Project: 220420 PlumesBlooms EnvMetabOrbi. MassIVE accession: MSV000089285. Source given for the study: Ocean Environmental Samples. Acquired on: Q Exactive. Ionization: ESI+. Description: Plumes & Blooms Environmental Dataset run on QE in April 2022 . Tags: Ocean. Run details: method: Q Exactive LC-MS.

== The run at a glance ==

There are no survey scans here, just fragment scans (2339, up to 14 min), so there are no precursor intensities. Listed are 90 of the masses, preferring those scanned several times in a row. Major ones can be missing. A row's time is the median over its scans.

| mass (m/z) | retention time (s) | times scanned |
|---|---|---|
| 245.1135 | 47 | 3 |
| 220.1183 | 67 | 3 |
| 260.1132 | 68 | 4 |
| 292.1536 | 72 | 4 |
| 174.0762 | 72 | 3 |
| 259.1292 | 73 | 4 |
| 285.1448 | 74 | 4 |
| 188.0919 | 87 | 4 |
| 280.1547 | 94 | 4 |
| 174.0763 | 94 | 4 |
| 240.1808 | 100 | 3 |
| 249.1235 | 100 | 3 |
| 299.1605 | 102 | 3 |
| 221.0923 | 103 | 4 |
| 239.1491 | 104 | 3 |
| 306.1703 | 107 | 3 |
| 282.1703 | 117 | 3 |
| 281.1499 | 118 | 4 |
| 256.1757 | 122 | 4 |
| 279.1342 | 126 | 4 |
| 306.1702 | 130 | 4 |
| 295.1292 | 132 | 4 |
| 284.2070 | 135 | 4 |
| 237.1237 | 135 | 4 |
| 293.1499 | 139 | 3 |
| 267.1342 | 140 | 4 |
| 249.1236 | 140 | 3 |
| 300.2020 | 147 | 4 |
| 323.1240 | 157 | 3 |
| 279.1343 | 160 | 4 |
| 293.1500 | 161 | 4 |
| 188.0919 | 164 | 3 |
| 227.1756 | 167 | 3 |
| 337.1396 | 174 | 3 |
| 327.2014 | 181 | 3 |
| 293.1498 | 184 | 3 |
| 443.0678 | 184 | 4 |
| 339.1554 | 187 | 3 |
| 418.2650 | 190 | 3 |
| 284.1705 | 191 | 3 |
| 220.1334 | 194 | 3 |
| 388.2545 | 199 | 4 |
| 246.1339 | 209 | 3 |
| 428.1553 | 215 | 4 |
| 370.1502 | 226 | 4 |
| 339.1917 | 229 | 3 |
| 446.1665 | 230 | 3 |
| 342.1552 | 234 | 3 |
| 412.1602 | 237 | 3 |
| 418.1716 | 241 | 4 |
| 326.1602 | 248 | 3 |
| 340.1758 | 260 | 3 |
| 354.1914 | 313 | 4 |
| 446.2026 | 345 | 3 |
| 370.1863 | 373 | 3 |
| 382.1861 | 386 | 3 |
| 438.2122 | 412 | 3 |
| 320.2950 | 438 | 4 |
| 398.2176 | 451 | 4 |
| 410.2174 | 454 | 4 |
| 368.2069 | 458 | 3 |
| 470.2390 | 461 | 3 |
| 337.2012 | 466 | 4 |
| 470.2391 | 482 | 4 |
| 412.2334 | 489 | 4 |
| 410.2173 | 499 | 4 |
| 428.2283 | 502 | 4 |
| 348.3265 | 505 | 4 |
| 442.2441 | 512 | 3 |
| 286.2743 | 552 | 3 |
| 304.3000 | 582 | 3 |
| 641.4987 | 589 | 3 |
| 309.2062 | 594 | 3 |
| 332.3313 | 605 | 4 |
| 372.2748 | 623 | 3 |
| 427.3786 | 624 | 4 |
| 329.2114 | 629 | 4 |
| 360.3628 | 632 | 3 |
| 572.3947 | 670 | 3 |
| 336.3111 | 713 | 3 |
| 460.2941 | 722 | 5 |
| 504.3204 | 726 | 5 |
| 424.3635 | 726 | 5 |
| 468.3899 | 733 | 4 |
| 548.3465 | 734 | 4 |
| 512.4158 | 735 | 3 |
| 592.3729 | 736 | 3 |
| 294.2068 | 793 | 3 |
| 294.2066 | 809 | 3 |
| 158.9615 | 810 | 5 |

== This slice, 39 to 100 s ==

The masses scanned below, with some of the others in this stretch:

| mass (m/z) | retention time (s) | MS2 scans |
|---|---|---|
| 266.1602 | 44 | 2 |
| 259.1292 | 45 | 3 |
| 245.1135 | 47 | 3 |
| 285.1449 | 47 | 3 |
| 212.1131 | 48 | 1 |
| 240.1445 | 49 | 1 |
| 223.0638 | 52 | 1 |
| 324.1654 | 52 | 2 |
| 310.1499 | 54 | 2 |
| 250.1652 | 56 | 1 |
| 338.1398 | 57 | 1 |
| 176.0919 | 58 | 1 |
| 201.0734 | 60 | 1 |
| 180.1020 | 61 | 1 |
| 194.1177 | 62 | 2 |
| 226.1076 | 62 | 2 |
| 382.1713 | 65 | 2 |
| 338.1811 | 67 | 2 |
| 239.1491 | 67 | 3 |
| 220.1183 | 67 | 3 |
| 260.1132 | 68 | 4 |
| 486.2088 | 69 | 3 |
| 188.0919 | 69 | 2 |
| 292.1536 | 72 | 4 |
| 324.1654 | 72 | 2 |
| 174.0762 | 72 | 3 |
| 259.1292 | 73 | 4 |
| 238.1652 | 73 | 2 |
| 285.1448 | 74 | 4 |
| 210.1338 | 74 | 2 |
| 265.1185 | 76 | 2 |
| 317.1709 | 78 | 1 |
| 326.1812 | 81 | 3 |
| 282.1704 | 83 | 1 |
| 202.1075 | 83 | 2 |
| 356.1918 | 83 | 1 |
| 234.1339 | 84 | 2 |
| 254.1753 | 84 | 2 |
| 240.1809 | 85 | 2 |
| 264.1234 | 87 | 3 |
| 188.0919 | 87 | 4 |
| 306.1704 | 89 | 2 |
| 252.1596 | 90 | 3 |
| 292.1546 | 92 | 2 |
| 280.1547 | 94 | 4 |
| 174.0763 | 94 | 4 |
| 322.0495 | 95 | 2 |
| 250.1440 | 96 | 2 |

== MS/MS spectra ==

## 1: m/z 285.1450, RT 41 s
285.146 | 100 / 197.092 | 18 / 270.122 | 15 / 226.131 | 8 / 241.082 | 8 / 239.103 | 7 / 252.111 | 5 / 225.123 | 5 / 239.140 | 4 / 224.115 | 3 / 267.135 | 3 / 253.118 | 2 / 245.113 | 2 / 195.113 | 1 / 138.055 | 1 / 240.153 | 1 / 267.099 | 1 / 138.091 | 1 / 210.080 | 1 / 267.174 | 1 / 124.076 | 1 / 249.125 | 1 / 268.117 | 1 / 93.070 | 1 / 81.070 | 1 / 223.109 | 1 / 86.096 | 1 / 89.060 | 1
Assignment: Likely Palythene, CC=CNC1=C(OC)C(=NCC(=O)O)CC(O)(CO)C1 or a close isomer (C13H20N2O5, [M+H]+). (p = 0.72).
Candidates for C13H20N2O5 [M+H]+, with the chance of each: Palythene, CC=CNC1=C(OC)C(=NCC(=O)O)CC(O)(CO)C1 (0.46); not listed (0.54)
Peak assignments: 81.070: C6H9+; 86.096: C5H12N+; 89.060: C4H9O2+; 93.070: C7H9+; 124.076: C7H10NO+; 138.055: C7H8NO2+; 138.091: C8H12NO+; 195.113: C10H15N2O2+ loss of C3H6O3; 197.092: C9H13N2O3+ loss of C4H8O2; 224.115: C11H16N2O3+•; 225.123: C11H17N2O3+ loss of C2H4O2; 226.131: C11H18N2O3+•; 239.103: C11H15N2O4+ loss of C2H6O; 239.140: C12H19N2O3+ loss of CH2O2; 241.082: C10H13N2O5+ loss of C3H8; 245.113: C10H17N2O5+ loss of C3H4; 252.111: C12H16N2O4+•; 253.118: C12H17N2O4+ loss of CH4O; 267.135: C13H19N2O4+ loss of H2O; 270.122: C12H18N2O5+•; 285.146: C13H21N2O5+ precursor

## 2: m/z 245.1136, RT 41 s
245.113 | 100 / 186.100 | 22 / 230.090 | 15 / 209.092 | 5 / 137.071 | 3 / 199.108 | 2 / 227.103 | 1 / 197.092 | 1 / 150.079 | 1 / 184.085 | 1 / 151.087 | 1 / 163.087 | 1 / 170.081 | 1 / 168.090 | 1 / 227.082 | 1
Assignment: Likely Palythine, COC1=C(NCC(=O)O)CC(O)(CO)CC1=N (C10H16N2O5, [M+H]+). (p = 0.79).
Candidates for C10H16N2O5 [M+H]+, with the chance of each: Palythine, COC1=C(NCC(=O)O)CC(O)(CO)CC1=N (0.79); not listed (0.21)
Peak assignments: 137.071: C7H9N2O+; 151.087: C8H11N2O+ loss of C2H6O4; 197.092: C9H13N2O3+ loss of CH4O2; 199.108: C9H15N2O3+ loss of CH2O2; 209.092: C10H13N2O3+ loss of 2 H2O; 227.103: C10H15N2O4+ loss of H2O; 230.090: C9H14N2O5+•; 245.113: C10H17N2O5+ precursor

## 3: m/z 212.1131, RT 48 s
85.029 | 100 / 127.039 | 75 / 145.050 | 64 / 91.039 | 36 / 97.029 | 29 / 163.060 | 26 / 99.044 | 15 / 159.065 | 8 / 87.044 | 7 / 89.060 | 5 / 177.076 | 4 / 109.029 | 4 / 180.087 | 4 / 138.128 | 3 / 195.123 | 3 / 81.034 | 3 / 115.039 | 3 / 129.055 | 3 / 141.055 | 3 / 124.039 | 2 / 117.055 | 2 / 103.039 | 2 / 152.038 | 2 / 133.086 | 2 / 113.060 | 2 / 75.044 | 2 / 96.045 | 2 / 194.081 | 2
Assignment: Tentatively Methyl beta-galactoside, COC1OC(CO)C(O)C(O)C1O or a related isomer (C7H14O6, [M+NH4]+). (p = 0.51). Class: Organooxygen compounds.
Peak assignments: 85.029: C4H5O2+; 87.044: C4H7O2+; 89.060: C4H9O2+; 91.039: C3H7O3+; 97.029: C5H5O2+; 99.044: C5H7O2+; 127.039: C6H7O3+; 145.050: C6H9O4+; 159.065: C7H11O4+ loss of 2 H2O + NH3; 163.060: C6H11O5+

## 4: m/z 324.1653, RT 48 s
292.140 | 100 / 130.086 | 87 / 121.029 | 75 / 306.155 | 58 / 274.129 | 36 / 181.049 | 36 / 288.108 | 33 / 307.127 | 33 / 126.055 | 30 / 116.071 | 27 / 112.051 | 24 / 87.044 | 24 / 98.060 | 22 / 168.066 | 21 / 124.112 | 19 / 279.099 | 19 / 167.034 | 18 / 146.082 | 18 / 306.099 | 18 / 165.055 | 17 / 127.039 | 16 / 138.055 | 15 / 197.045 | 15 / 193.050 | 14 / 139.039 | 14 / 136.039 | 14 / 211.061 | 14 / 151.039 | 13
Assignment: C13H26NO8+; most likely C13H25NO8 as [M+H]+. No structure assigned. (p = 0.87).
Peak assignments: 87.044: C4H7O2+; 98.060: C5H8NO+; 116.071: C5H10NO2+; 121.029: C7H5O2+; 124.112: C8H14N+; 126.055: C6H8NO2+; 127.039: C6H7O3+; 130.086: C6H12NO2+; 136.039: C7H6NO2+; 138.055: C7H8NO2+; 139.039: C7H7O3+; 146.082: C6H12NO3+; 151.039: C8H7O3+; 165.055: C9H9O3+; 167.034: C8H7O4+; 168.066: C8H10NO3+; 193.050: C10H9O4+; 211.061: C10H11O5+; 274.129: C12H20NO6+; 292.140: C12H22NO7+ loss of CH4O; 306.155: C13H24NO7+ loss of H2O

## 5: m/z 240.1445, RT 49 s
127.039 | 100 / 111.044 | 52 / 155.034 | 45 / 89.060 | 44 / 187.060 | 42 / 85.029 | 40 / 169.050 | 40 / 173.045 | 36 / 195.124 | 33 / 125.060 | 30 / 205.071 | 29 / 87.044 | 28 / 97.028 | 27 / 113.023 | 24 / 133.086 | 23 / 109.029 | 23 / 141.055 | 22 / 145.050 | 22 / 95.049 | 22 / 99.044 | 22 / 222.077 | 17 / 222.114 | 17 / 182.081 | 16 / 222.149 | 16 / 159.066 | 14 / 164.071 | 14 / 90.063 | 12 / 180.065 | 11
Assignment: Tentative composition C9H22NO6+. The call may need more than this one scan. (p = 0.80).
Peak assignments: 85.029: C4H5O2+; 87.044: C4H7O2+; 89.060: C4H9O2+; 95.049: C6H7O+; 97.028: C5H5O2+; 99.044: C5H7O2+; 109.029: C6H5O2+; 111.044: C6H7O2+; 113.023: C5H5O3+; 125.060: C7H9O2+; 127.039: C6H7O3+; 133.086: C6H13O3+; 141.055: C7H9O3+; 145.050: C6H9O4+; 159.066: C7H11O4+; 195.124: C8H19O5+ loss of CH3NO

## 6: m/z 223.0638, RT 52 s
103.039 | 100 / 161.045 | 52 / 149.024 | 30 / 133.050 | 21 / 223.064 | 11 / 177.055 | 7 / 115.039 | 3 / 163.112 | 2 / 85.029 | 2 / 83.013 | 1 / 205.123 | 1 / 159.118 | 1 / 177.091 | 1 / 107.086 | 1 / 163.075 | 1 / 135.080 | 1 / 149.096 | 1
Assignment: Low-mass fragments fit 161.045 C6H9O5+, 133.050 C5H9O4+, 103.039 C4H7O3+. Formula: undetermined. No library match.

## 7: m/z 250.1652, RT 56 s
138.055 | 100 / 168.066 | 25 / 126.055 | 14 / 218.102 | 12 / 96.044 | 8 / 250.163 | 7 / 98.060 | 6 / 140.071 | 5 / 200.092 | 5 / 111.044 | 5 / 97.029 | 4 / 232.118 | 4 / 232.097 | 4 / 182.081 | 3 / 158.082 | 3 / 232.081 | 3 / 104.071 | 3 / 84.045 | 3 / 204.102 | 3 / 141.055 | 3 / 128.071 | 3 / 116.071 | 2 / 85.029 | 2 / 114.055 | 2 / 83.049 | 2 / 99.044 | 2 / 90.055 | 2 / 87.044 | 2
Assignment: Tentative composition C11H24NO5+. The call may need more than this one scan. Some main peaks are unassigned, so the spectrum may be mixed.

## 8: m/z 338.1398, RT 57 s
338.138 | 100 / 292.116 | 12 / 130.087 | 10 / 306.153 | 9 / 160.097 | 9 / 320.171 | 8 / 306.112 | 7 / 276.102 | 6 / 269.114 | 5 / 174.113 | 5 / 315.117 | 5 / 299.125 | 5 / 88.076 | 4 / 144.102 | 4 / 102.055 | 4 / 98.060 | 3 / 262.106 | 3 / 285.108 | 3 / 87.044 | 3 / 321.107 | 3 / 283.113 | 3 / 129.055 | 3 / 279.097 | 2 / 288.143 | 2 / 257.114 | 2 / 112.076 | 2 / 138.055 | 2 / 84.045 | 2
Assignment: Low-mass fragments fit 174.113 C8H16NO3+, 160.097 C7H14NO3+, 144.102 C7H14NO2+, 138.055 C7H8NO2+, 130.087 C6H12NO2+, 129.055 C6H9O3+, 112.076 C6H10NO+, 102.055 C4H8NO2+, 98.060 C5H8NO+, 88.076 C4H10NO+, 87.044 C4H7O2+, 84.045 C4H6NO+. Formula: undetermined. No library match.

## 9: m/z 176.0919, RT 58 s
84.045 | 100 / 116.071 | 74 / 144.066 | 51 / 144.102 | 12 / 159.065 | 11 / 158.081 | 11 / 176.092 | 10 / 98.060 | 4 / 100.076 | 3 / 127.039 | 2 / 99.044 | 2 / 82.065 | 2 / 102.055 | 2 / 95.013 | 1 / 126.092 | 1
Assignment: [M+H]+ of C7H13NO4; best candidate, uncertain: dimethyl 2-aminopentanedioate, COC(=O)CCC(N)C(=O)OC. (p = 0.70). Class: Carboxylic acids and derivatives.
Candidates for C7H13NO4 [M+H]+, with the chance of each: dimethyl 2-aminopentanedioate, COC(=O)CCC(N)C(=O)OC (0.70); not listed (0.30)
Peak assignments: 84.045: C4H6NO+ loss of C3H8O3; 98.060: C5H8NO+ loss of C2H6O3; 116.071: C5H10NO2+ loss of C2H4O2; 144.066: C6H10NO3+ loss of CH4O; 158.081: C7H12NO3+ loss of H2O; 159.065: C7H11O4+ loss of NH3; 176.092: C7H14NO4+ precursor

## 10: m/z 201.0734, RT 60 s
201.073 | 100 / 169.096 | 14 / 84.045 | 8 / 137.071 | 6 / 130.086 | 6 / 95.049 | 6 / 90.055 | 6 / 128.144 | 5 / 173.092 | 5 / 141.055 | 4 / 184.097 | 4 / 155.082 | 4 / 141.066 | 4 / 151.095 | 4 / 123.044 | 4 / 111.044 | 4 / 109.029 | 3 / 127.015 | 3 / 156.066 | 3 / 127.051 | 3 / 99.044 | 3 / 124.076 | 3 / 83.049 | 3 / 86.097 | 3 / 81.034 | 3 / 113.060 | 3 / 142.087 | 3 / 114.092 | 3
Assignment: Low-mass fragments fit 156.066 C7H10NO3+, 141.066 C6H9N2O2+, 137.071 C7H9N2O+, 127.051 C5H7N2O2+, 124.076 C7H10NO+, 90.055 C3H8NO2+, 84.045 C4H6NO+. Formula: undetermined. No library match.

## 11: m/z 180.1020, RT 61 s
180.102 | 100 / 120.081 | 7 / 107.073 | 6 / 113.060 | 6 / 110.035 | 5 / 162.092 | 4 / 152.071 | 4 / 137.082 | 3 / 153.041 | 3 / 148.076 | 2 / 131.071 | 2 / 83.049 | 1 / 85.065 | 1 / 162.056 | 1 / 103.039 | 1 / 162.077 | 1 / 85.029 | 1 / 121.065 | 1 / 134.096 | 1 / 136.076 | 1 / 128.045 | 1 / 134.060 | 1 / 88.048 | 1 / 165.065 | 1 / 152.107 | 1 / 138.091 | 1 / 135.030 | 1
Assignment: C10H14NO2+; most likely C10H13NO2 as [M+H]+. No structure assigned. (p = 0.85).
Peak assignments: 83.049: C5H7O+ loss of C5H7NO; 85.029: C4H5O2+ loss of C6H9N; 85.065: C5H9O+ loss of C5H5NO; 107.073: C7H9N+•; 113.060: C6H9O2+ loss of C4H5N; 120.081: C8H10N+ loss of C2H4O2; 121.065: C8H9O+ loss of C2H5NO; 134.060: C8H8NO+ loss of C2H6O; 134.096: C9H12N+ loss of CH2O2; 136.076: C8H10NO+ loss of C2H4O; 138.091: C8H12NO+ loss of C2H2O; 148.076: C9H10NO+ loss of CH4O; 152.071: C8H10NO2+ loss of C2H4; 152.107: C9H14NO+ loss of CO; 162.092: C10H12NO+ loss of H2O; 180.102: C10H14NO2+ precursor

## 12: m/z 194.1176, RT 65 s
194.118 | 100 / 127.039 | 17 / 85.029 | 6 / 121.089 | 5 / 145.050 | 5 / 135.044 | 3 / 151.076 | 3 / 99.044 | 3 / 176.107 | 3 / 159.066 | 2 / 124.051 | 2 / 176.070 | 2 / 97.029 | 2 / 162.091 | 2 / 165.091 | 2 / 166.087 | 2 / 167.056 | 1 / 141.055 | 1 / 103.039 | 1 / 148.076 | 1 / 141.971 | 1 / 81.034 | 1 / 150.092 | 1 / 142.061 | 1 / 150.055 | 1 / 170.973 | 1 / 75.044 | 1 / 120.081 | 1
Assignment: Mass differences fit H2O to 176.107, CH4O to 162.091, C3H9N to 135.044. Low-mass fragments fit 166.087 C9H12NO2+, 165.091 C10H13O2+, 151.076 C9H11O2+, 150.055 C8H8NO2+, 124.051 C5H6N3O+, 99.044 C5H7O2+, 97.029 C5H5O2+, 85.029 C4H5O2+, 81.034 C5H5O+. Formula: undetermined. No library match.

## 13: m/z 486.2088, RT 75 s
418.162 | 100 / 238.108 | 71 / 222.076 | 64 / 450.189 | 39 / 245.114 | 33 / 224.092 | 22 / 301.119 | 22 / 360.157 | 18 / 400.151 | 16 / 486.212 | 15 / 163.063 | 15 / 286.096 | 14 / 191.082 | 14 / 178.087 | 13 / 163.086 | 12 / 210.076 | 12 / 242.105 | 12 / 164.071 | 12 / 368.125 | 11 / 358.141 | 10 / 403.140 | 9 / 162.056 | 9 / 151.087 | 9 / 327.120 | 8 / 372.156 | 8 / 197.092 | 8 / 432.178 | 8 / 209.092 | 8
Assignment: Mass differences fit 2 H2O to 450.189. Low-mass fragments fit 163.086 C9H11N2O+, 151.087 C8H11N2O+. Formula: undetermined. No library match.

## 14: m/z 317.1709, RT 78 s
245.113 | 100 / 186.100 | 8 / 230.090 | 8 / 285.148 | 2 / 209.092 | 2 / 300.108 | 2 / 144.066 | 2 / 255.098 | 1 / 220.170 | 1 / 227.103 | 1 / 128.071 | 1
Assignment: C14H25N2O6+; most likely C14H24N2O6 as [M+H]+. No structure assigned. (p = 0.73).
Peak assignments: 245.113: C10H17N2O5+ loss of C4H8O

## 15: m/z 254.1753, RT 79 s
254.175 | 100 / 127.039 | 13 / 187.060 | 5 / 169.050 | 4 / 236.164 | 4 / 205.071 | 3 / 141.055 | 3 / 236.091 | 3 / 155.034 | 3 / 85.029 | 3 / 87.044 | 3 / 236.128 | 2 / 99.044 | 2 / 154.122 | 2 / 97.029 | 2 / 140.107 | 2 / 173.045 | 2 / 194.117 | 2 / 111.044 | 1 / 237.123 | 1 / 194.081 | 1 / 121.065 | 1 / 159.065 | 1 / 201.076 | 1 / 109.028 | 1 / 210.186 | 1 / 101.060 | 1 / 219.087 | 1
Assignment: Tentative composition C14H24NO3+. This ion alone may not settle the call. (p = 0.74).
Peak assignments: 85.029: C4H5O2+; 87.044: C4H7O2+; 97.029: C5H5O2+; 99.044: C5H7O2+; 101.060: C5H9O2+; 109.028: C6H5O2+; 111.044: C6H7O2+; 121.065: C8H9O+; 127.039: C6H7O3+; 140.107: C8H14NO+; 141.055: C7H9O3+; 154.122: C9H16NO+; 210.186: C13H24NO+ loss of CO2; 236.164: C14H22NO2+ loss of H2O; 254.175: C14H24NO3+ precursor

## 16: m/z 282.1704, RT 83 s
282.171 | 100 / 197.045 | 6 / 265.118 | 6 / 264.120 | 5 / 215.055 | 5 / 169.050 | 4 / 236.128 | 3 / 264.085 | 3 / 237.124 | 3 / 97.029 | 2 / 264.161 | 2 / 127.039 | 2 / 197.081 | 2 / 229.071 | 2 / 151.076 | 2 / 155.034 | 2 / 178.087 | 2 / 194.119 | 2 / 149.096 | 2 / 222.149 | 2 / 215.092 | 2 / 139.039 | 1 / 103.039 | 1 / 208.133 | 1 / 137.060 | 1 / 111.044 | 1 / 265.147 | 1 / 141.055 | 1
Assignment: Tentative composition C15H24NO4+.

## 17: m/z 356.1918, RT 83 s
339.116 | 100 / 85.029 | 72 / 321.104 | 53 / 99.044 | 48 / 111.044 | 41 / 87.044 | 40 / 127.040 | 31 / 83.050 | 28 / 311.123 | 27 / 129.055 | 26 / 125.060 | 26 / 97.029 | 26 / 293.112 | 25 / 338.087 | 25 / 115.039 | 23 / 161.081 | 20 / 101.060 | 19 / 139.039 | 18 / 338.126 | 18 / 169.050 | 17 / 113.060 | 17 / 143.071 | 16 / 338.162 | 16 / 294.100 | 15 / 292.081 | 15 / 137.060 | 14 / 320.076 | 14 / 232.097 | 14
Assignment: C14H30NO9+; most likely C14H26O9 as [M+NH4]+. No structure assigned. (p = 0.88).
Peak assignments: 83.050: C5H7O+; 85.029: C4H5O2+; 87.044: C4H7O2+; 97.029: C5H5O2+; 99.044: C5H7O2+; 101.060: C5H9O2+; 111.044: C6H7O2+; 113.060: C6H9O2+; 115.039: C5H7O3+; 125.060: C7H9O2+; 127.040: C6H7O3+; 129.055: C6H9O3+; 137.060: C8H9O2+; 139.039: C7H7O3+; 143.071: C7H11O3+; 161.081: C7H13O4+; 169.050: C8H9O4+

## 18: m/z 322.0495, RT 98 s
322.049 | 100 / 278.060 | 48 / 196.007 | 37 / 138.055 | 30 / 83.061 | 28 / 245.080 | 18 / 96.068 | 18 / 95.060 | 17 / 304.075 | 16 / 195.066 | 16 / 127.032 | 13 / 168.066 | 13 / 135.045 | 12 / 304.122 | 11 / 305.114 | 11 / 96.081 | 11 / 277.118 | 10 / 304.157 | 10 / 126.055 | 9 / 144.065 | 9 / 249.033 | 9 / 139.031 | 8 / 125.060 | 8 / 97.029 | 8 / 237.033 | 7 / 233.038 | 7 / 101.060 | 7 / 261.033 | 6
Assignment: Mass differences fit CO2 to 278.060. Ranked ion formulas (unconfirmed): C13H12N3O5S+ 0.84. Top candidate: [M+H]+ of C13H11N3O5S. Under C13H12N3O5S+: assigned ions: 278.060 C12H12N3O3S+, 261.033 C12H9N2O3S+, 249.033 C11H9N2O3S+, 237.033 C10H9N2O3S+, 233.038 C11H9N2O2S+, 196.007 C8H6NO3S+, 195.066 C10H11O4+, 138.055 C7H8NO2+, 135.045 C8H7O2+, 127.032 C5H7N2S+, 126.055 C6H8NO2+, 125.060 C7H9O2+, 97.029 C5H5O2+, 95.060 C5H7N2+, 83.061 C4H7N2+. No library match.

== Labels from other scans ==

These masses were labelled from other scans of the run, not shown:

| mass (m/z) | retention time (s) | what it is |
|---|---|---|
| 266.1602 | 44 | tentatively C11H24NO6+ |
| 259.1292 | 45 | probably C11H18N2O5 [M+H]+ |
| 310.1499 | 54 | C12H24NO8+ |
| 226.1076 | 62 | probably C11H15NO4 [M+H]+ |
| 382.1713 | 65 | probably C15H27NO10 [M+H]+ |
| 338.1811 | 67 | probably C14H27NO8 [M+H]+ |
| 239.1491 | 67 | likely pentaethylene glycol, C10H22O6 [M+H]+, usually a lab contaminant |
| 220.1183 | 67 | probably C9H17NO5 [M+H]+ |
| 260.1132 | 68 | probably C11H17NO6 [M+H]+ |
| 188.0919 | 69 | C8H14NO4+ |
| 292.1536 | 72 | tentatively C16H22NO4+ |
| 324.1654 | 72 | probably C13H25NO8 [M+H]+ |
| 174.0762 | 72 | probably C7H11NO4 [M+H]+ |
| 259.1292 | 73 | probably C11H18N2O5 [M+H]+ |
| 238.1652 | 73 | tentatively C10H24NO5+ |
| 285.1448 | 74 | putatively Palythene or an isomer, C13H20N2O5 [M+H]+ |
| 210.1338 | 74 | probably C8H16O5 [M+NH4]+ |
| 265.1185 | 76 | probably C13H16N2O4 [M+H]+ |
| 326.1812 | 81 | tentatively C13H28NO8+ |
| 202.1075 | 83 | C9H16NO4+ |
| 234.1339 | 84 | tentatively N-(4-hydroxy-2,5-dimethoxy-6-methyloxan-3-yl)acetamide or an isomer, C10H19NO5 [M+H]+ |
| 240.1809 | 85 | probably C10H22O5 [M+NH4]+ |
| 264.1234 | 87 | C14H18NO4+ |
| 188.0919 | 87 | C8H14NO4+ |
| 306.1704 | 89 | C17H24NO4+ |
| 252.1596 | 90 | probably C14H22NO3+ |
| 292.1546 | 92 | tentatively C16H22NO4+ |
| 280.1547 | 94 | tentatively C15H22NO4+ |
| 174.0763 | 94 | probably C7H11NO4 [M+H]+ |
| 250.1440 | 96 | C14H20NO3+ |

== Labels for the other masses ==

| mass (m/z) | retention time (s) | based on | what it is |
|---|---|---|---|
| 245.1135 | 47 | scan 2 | likely Palythine, C10H16N2O5 [M+H]+ |
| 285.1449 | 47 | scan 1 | likely Palythene or an isomer, C13H20N2O5 [M+H]+ |
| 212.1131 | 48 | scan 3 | tentatively Methyl beta-galactoside or an isomer, C7H14O6 [M+NH4]+ |
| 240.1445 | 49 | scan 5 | tentatively C9H22NO6+ |
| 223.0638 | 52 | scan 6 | unknown |
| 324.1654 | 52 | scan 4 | probably C13H25NO8 [M+H]+ |
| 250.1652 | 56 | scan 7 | tentatively C11H24NO5+ (the spectrum may be mixed) |
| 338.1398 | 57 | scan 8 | unknown |
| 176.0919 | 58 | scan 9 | tentatively dimethyl 2-aminopentanedioate, C7H13NO4 [M+H]+ |
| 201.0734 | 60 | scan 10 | unknown |
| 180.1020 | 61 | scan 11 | probably C10H13NO2 [M+H]+ |
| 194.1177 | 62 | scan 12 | unknown |
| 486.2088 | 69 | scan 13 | unknown |
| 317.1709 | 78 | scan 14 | probably C14H24N2O6 [M+H]+ |
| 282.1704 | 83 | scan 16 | tentatively C15H24NO4+ |
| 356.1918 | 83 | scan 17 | probably C14H26O9 [M+NH4]+ |
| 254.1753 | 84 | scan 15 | tentatively C14H24NO3+ |
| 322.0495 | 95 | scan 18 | unknown |